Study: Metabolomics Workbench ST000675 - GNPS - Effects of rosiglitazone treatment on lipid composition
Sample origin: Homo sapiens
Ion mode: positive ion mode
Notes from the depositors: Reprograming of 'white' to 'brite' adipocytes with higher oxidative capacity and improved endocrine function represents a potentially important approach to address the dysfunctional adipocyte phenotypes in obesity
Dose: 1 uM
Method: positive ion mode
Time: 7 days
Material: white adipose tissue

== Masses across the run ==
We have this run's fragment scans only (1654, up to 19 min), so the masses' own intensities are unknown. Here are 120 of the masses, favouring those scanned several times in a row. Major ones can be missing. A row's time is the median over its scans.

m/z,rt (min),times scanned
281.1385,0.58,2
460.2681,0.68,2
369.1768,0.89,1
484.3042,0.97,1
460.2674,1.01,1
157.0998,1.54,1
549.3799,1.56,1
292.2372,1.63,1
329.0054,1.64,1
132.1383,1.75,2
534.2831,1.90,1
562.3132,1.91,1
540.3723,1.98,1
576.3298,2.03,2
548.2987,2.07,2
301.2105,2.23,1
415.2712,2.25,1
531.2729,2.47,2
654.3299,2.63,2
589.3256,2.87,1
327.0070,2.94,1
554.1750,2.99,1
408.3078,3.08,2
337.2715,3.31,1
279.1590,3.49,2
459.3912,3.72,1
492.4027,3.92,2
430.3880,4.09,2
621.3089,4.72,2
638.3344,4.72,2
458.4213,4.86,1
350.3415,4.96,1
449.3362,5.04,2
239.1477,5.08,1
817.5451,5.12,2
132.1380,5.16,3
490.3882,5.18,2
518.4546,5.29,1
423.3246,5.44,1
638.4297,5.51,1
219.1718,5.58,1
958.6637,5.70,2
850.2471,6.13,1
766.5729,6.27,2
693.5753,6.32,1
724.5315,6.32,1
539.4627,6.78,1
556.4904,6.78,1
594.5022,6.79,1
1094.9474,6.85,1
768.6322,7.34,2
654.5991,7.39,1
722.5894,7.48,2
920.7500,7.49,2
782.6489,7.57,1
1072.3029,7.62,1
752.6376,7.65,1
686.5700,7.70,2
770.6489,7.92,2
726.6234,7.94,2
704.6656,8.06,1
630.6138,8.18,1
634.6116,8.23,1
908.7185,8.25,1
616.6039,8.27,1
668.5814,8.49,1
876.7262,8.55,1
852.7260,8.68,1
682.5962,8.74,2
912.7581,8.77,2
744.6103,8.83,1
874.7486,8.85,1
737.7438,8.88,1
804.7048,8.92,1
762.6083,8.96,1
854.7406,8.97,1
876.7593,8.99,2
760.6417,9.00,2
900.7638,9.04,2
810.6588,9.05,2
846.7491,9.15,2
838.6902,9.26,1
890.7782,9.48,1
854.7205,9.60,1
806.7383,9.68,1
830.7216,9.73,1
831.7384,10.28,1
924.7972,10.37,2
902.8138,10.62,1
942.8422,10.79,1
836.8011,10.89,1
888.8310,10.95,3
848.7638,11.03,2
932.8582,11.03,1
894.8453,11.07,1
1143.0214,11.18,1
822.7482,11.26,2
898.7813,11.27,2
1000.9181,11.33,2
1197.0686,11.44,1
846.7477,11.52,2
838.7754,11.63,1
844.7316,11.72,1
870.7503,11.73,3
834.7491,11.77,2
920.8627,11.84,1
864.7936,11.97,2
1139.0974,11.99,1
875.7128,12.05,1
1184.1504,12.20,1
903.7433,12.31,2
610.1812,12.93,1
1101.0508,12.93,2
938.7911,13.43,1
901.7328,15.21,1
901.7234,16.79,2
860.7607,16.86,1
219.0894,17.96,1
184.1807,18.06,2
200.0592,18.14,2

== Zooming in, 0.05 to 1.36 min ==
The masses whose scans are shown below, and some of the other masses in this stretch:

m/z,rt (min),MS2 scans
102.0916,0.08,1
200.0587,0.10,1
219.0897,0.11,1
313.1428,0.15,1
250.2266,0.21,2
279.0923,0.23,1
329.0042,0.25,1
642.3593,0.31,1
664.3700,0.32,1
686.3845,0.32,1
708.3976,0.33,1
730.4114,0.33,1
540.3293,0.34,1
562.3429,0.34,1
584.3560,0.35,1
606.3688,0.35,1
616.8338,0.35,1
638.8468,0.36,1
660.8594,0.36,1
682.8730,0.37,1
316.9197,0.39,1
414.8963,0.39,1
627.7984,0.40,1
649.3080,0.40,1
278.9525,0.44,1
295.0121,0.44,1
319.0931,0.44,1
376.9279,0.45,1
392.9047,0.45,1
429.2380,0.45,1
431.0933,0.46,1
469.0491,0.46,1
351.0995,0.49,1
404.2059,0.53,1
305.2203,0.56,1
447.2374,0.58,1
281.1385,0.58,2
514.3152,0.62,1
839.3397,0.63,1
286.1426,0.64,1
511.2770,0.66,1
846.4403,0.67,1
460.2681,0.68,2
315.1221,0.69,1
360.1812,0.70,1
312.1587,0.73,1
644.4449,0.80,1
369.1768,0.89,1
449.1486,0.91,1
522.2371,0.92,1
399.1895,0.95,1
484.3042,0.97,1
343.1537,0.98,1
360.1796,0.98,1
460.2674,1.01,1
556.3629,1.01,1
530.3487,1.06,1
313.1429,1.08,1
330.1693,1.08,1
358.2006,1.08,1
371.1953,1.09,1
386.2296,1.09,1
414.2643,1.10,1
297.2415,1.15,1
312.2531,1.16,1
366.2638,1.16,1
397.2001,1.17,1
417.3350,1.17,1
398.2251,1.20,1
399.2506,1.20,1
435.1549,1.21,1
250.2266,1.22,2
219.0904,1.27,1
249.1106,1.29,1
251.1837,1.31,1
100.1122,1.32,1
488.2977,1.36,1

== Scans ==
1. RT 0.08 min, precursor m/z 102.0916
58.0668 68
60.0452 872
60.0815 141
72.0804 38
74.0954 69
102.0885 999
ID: Mass differences fit C2H2O to 60.0815, C3H6 to 60.0452. Low-mass fragments fit 74.0954 C4H12N+, 60.0815 C3H10N+, 60.0452 C2H6NO+. Formula candidates: C5H12NO+, score 0.37.

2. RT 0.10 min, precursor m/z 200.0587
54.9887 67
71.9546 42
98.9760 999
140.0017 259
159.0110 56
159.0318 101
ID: Reads as calcium adduct ion (CaC7H14NO3+). (p = 0.58)

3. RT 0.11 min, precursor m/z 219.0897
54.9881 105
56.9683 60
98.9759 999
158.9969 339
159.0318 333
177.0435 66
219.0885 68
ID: Reads as metal adduct ion. (p = 0.71)

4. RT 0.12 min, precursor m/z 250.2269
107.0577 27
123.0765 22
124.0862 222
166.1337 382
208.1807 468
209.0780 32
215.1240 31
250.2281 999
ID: Mass differences fit C3H6 to 208.1807. Formula candidates: C15H28N3+, score 0.43.

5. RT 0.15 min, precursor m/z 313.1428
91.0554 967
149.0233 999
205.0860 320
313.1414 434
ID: Likely Benzyl butyl phthalate, CCCCOC(=O)c1ccccc1C(=O)OCc1ccccc1 or a close isomer (C19H20O4, [M+H]+). (p = 0.81). Likely class: Benzene and substituted derivatives.
Assigned peaks:
91.0554 C7H7+
149.0233 C8H5O3+
205.0860 C12H13O3+
313.1414 C19H21O4+ (precursor)
Ranked candidates for C19H20O4 [M+H]+:
Benzyl butyl phthalate, CCCCOC(=O)c1ccccc1C(=O)OCc1ccccc1, p=45%
other, p=55%

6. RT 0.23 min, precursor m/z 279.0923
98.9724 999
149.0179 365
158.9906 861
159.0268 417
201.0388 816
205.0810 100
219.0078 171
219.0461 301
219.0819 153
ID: Ion formula C18H16OP+; adduct and structure open. This scan alone may not settle the call. Some main peaks are unassigned, so the spectrum may be mixed.

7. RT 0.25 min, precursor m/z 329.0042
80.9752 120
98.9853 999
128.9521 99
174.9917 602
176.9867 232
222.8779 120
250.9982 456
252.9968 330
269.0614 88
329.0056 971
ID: C10H14KN2O4S2+; most likely C10H14N2O4S2 as [M+K]+. No structure assigned. (p = 0.82). Likely class: Benzene and substituted derivatives. This scan alone may not settle the call.
Assigned peaks:
80.9752 C2H2KO+
98.9853 C2H4KO2+
174.9917 C6H4KN2O2+
329.0056 C10H14KN2O4S2+ (precursor)

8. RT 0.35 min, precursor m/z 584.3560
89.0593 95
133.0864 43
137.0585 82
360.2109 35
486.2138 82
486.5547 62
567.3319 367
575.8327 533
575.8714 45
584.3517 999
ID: Mass differences fit NH3 to 567.3319. Low-mass fragments fit 89.0593 C4H9O2+.

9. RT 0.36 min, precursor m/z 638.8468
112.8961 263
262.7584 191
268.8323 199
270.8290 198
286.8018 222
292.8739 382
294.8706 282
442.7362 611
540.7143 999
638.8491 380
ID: Reads as inorganic or metal-containing ion. (p = 0.80)

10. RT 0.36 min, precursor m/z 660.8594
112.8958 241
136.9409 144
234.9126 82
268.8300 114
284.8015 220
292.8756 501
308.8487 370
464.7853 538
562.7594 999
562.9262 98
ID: Reads as inorganic or metal-containing ion. This scan alone may not settle the call. (p = 0.78)

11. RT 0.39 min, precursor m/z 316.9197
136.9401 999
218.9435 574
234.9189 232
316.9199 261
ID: Reads as salt cluster ion (C4H9O8PNaK2+). (p = 0.97)

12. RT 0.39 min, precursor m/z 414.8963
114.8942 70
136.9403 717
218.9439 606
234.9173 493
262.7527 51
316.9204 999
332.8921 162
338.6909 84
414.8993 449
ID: Reads as inorganic or metal-containing ion. (p = 0.80)

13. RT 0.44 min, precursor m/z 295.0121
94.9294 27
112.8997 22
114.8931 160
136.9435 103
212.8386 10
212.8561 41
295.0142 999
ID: Reads as inorganic or metal-containing ion. (p = 0.80)

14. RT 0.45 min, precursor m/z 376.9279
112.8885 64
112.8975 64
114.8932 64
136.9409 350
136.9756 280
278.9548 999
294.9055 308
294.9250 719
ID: Reads as inorganic or metal-containing ion. (p = 0.80)

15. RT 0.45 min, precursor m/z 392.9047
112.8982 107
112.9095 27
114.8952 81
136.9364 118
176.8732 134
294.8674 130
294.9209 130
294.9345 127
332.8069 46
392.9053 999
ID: Reads as inorganic or metal-containing ion. (p = 0.80)

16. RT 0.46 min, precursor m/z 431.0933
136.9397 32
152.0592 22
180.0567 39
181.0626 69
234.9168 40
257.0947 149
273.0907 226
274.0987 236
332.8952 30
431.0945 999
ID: [M+H]+ of C25H18O5S; best candidate, uncertain: O=C1C=CC(=C(c2ccc(O)cc2)c2ccccc2S(=O)(=O)Oc2ccccc2)C=C1. (p = 0.66).
Assigned peaks:
257.0947 C19H13O+
273.0907 C19H13O2+
431.0945 C25H19O5S+ (precursor)
Ranked candidates for C25H18O5S [M+H]+:
O=C1C=CC(=C(c2ccc(O)cc2)c2ccccc2S(=O)(=O)Oc2ccccc2)C=C1, p=66%
other, p=34%

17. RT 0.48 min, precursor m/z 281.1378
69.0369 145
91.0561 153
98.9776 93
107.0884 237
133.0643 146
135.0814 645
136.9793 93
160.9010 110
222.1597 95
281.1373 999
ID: Ion formula probably C15H21O5+.

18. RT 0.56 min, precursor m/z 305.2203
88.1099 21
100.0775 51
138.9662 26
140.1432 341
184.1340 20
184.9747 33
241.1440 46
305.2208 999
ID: Low-mass fragments fit 140.1432 C9H18N+. Formula candidates: C18H29N2O2+, score 0.16.

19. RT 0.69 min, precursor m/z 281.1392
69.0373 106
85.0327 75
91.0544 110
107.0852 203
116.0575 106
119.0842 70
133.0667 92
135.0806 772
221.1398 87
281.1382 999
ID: Ion formula C15H21O5+; adduct and structure open. (p = 0.99).
Assigned peaks:
91.0544 C7H7+
107.0852 C8H11+
135.0806 C9H11O+
281.1382 C15H21O5+ (precursor)

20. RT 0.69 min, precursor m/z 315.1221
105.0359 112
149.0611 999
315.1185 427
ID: [M+H]+ of C18H18O5; best candidate, uncertain: Diethylene glycol dibenzoate, O=C(OCCOCCOC(=O)c1ccccc1)c1ccccc1. (p = 0.65).
Assigned peaks:
149.0611 C9H9O2+
Ranked candidates for C18H18O5 [M+H]+:
Diethylene glycol dibenzoate, O=C(OCCOCCOC(=O)c1ccccc1)c1ccccc1, p=65%
other, p=35%

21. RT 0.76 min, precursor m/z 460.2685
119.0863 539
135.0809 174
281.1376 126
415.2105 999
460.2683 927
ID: Ion formula probably C26H38NO6+. (p = 0.59).
Assigned peaks:
119.0863 C9H11+
135.0809 C9H11O+
281.1376 C15H21O5+
415.2105 C24H31O6+ loss of C2H7N
460.2683 C26H38NO6+ (precursor)

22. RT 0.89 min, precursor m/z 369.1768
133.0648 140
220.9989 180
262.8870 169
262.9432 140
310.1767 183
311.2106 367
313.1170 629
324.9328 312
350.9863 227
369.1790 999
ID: Ion formula probably C21H25N2O4+. This scan alone may not settle the call.

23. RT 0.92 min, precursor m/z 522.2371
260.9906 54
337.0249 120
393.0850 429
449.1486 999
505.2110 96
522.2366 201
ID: Formula candidates: C23H40NO10S+, score 0.15.

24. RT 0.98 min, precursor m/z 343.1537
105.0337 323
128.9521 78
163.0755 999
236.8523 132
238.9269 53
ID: [M+H]+ of C20H22O5; best candidate, uncertain: Di(propylene glycol) dibenzoate, CC(COCC(C)OC(=O)c1ccccc1)OC(=O)c1ccccc1. (p = 0.68). Likely class: Benzene and substituted derivatives.
Assigned peaks:
105.0337 C7H5O+
163.0755 C10H11O2+
Ranked candidates for C20H22O5 [M+H]+:
Di(propylene glycol) dibenzoate, CC(COCC(C)OC(=O)c1ccccc1)OC(=O)c1ccccc1, p=68%
2-(2-benzoyloxypropoxy)propyl benzoate, CC(COC(=O)c1ccccc1)OCC(C)OC(=O)c1ccccc1, p=9%
3-(3-benzoyloxypropoxy)propyl benzoate, O=C(OCCCOCCCOC(=O)c1ccccc1)c1ccccc1, p=8%
2-(1-benzoyloxypropan-2-yloxy)propyl benzoate, CC(COC(=O)c1ccccc1)OC(C)COC(=O)c1ccccc1, p=8%
other, p=7%

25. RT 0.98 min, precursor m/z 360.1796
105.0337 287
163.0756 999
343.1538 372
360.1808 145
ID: Appears at about the same time as scan 24, and the two masses fit one molecule, C20H22O5, as [M+H]+ there and [M+NH4]+ here. [M+NH4]+ of C20H22O5; a weak lead is Di(propylene glycol) dibenzoate, CC(COCC(C)OC(=O)c1ccccc1)OC(=O)c1ccccc1 or something close to it. (p = 0.58).
Assigned peaks:
105.0337 C7H5O+
163.0756 C10H11O2+
343.1538 C20H23O5+ loss of NH3
360.1808 C20H26NO5+ (precursor)
Ranked candidates for C20H22O5 [M+NH4]+:
Di(propylene glycol) dibenzoate, CC(COCC(C)OC(=O)c1ccccc1)OC(=O)c1ccccc1, p=40%
3-(3-benzoyloxypropoxy)propyl benzoate, O=C(OCCCOCCCOC(=O)c1ccccc1)c1ccccc1, p=8%
2-(2-benzoyloxypropoxy)propyl benzoate, CC(COC(=O)c1ccccc1)OCC(C)OC(=O)c1ccccc1, p=4%
2-(1-benzoyloxypropan-2-yloxy)propyl benzoate, CC(COC(=O)c1ccccc1)OC(C)COC(=O)c1ccccc1, p=3%
other, p=45%

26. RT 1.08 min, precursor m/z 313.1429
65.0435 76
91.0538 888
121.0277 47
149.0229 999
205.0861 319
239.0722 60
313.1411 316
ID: Likely Benzyl butyl phthalate, CCCCOC(=O)c1ccccc1C(=O)OCc1ccccc1 or a close isomer (C19H20O4, [M+H]+). (p = 0.81). Likely class: Benzene and substituted derivatives.
Assigned peaks:
91.0538 C7H7+
121.0277 C7H5O2+
149.0229 C8H5O3+
205.0861 C12H13O3+
239.0722 C15H11O3+ loss of C4H10O
313.1411 C19H21O4+ (precursor)
Ranked candidates for C19H20O4 [M+H]+:
Benzyl butyl phthalate, CCCCOC(=O)c1ccccc1C(=O)OCc1ccccc1, p=45%
other, p=55%

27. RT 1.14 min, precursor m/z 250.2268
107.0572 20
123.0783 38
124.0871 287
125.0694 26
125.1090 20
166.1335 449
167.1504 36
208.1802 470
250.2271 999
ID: C15H28N3+; most likely C15H27N3 as [M+H]+. No structure assigned. (p = 0.86).
Assigned peaks:
124.0871 C6H10N3+
125.1090 C7H13N2+
166.1335 C9H16N3+ loss of C6H12
208.1802 C12H22N3+ loss of C3H6
250.2271 C15H28N3+ (precursor)

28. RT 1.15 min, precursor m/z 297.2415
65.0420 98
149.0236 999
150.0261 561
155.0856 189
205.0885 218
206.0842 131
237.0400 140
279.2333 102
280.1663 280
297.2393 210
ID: Ion formula probably C18H33O3+. This ion alone may not settle the call.

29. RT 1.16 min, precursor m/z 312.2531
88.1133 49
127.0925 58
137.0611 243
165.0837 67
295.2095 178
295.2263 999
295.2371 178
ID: Ion formula probably C18H34NO3+. This scan alone may not settle the call. (p = 0.68).
Assigned peaks:
88.1133 C5H14N+
137.0611 C8H9O2+
295.2263 C18H31O3+ loss of NH3

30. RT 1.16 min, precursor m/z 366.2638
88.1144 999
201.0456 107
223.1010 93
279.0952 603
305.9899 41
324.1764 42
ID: Ion formula probably C21H36NO4+. This scan alone may not settle the call. Some main peaks are unassigned, so the spectrum may be mixed.

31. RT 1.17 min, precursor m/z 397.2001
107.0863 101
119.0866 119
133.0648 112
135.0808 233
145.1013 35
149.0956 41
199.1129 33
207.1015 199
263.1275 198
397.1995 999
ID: Ion formula probably C24H29O5+. (p = 0.58).
Assigned peaks:
107.0863 C8H11+
119.0866 C9H11+
133.0648 C9H9O+
135.0808 C9H11O+
145.1013 C11H13+
149.0956 C10H13O+
199.1129 C14H15O+
207.1015 C12H15O3+
263.1275 C15H19O4+
397.1995 C24H29O5+ (precursor)
Ranked candidates for C24H30O6 [M+H-H2O]+:
Dimethyldibenzylidene sorbitol, Cc1ccc(C2OC3COC(c4ccc(C)c(C)c4)OC3C(C(O)CO)O2)cc1C, p=10%
Cc1cc(C)cc(C2OC3COC(c4cc(C)cc(C)c4)OC3C(C(O)CO)O2)c1, p=3%
other, p=87%

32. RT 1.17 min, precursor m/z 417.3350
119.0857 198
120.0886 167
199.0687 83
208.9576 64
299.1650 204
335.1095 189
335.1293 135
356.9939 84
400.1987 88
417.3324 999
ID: Low-mass fragments fit 119.0857 C9H11+.

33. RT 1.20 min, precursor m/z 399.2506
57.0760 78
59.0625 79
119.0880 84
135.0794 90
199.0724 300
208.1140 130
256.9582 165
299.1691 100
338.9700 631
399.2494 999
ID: Ion formula C18H40O7P+; adduct and structure open.

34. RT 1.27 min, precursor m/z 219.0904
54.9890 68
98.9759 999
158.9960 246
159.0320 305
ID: Reads as metal adduct ion. (p = 0.71)

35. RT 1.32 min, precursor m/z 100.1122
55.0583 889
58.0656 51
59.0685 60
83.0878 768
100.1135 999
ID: Ion formula C6H14N+; adduct and structure open.

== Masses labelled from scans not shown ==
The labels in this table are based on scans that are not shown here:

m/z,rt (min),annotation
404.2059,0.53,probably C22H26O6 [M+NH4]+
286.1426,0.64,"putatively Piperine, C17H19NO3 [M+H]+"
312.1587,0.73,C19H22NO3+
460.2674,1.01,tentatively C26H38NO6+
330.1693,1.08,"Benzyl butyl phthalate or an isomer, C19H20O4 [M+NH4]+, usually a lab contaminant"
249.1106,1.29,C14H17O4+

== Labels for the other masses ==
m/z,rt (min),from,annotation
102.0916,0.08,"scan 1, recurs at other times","no label (perhaps background, or a peak's tail)"
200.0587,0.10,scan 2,probably a calcium adduct ion
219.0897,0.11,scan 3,probably a metal adduct ion
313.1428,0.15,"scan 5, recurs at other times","likely Benzyl butyl phthalate or an isomer, C19H20O4 [M+H]+, usually a lab contaminant (perhaps background, or a peak's tail)"
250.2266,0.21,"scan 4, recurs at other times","no label (perhaps background, or a peak's tail)"
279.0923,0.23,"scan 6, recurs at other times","probably C18H16OP+ (the spectrum may be mixed) (perhaps background, or a peak's tail)"
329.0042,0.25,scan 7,probably C10H14N2O4S2 [M+K]+
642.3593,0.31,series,"likely an ethoxylated polymer, in a series with steps of C2H4O"
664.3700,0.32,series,"likely an ethoxylated polymer, in a series with steps of C2H4O"
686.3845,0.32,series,"likely an ethoxylated polymer, in a series with steps of C2H4O"
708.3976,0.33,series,"likely an ethoxylated polymer, in a series with steps of C2H4O"
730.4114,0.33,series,"likely an ethoxylated polymer, in a series with steps of C2H4O"
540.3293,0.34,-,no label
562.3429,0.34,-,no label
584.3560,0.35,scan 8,no label
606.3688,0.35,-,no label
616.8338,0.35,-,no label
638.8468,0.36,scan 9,probably an inorganic or metal-containing ion
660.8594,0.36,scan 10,probably an inorganic or metal-containing ion
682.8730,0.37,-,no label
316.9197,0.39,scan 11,probably a salt cluster ion
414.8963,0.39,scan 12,probably an inorganic or metal-containing ion
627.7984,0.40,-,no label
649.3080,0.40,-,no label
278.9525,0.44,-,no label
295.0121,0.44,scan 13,probably an inorganic or metal-containing ion
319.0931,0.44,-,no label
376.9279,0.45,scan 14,probably an inorganic or metal-containing ion
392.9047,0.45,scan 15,probably an inorganic or metal-containing ion
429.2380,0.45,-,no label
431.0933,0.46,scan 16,"tentatively O=C1C=CC(=C(c2ccc(O)cc2)c2ccccc2S(=O)(=O)Oc2ccccc2)C=C1, C25H18O5S [M+H]+, usually a lab contaminant"
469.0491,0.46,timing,"probably [M+K]+ of the molecule that gives 431.0933 (C25H18O5S), usually a lab contaminant"
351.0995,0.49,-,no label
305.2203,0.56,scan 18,no label
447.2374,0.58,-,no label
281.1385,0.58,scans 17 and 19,tentatively C15H21O5+
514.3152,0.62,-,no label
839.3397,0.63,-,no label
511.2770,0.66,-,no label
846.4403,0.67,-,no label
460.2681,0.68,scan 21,tentatively C26H38NO6+
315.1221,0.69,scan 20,"tentatively Diethylene glycol dibenzoate, C18H18O5 [M+H]+, usually a lab contaminant"
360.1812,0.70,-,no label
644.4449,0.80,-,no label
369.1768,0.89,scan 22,tentatively C21H25N2O4+
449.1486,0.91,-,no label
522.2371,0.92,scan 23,no label
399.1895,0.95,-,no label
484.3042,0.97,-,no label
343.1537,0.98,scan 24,"tentatively Di(propylene glycol) dibenzoate, C20H22O5 [M+H]+, usually a lab contaminant"
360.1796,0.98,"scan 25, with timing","probably [M+NH4]+ of the molecule that gives 343.1537 (tentatively Di(propylene glycol) dibenzoate), usually a lab contaminant"
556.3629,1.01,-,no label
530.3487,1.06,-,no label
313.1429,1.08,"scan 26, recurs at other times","likely Benzyl butyl phthalate or an isomer, C19H20O4 [M+H]+, usually a lab contaminant (perhaps background, or a peak's tail)"
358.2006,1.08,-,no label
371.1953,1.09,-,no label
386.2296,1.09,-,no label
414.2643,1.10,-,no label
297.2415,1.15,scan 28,tentatively C18H33O3+
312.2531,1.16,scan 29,tentatively C18H34NO3+
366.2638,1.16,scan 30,tentatively C21H36NO4+ (the spectrum may be mixed)
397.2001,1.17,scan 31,tentatively C24H29O5+
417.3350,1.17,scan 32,no label
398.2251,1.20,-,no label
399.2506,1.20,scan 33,probably C18H40O7P+
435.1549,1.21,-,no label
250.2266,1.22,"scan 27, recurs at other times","probably C15H27N3 [M+H]+ (perhaps background, or a peak's tail)"
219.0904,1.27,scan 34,probably a metal adduct ion
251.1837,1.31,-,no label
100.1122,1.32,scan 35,probably C6H14N+
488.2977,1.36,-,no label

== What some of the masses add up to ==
- At 0.46 min, 2 masses probably come from one molecule, tentatively O=C1C=CC(=C(c2ccc(O)cc2)c2ccccc2S(=O)(=O)Oc2ccccc2)C=C1 (C25H18O5S), usually a lab contaminant: 431.0933 [M+H]+ and 469.0491 [M+K]+.
- At 0.98 min, 2 masses probably come from one molecule, tentatively Di(propylene glycol) dibenzoate (C20H22O5), usually a lab contaminant: 343.1537 [M+H]+ and 360.1796 [M+NH4]+.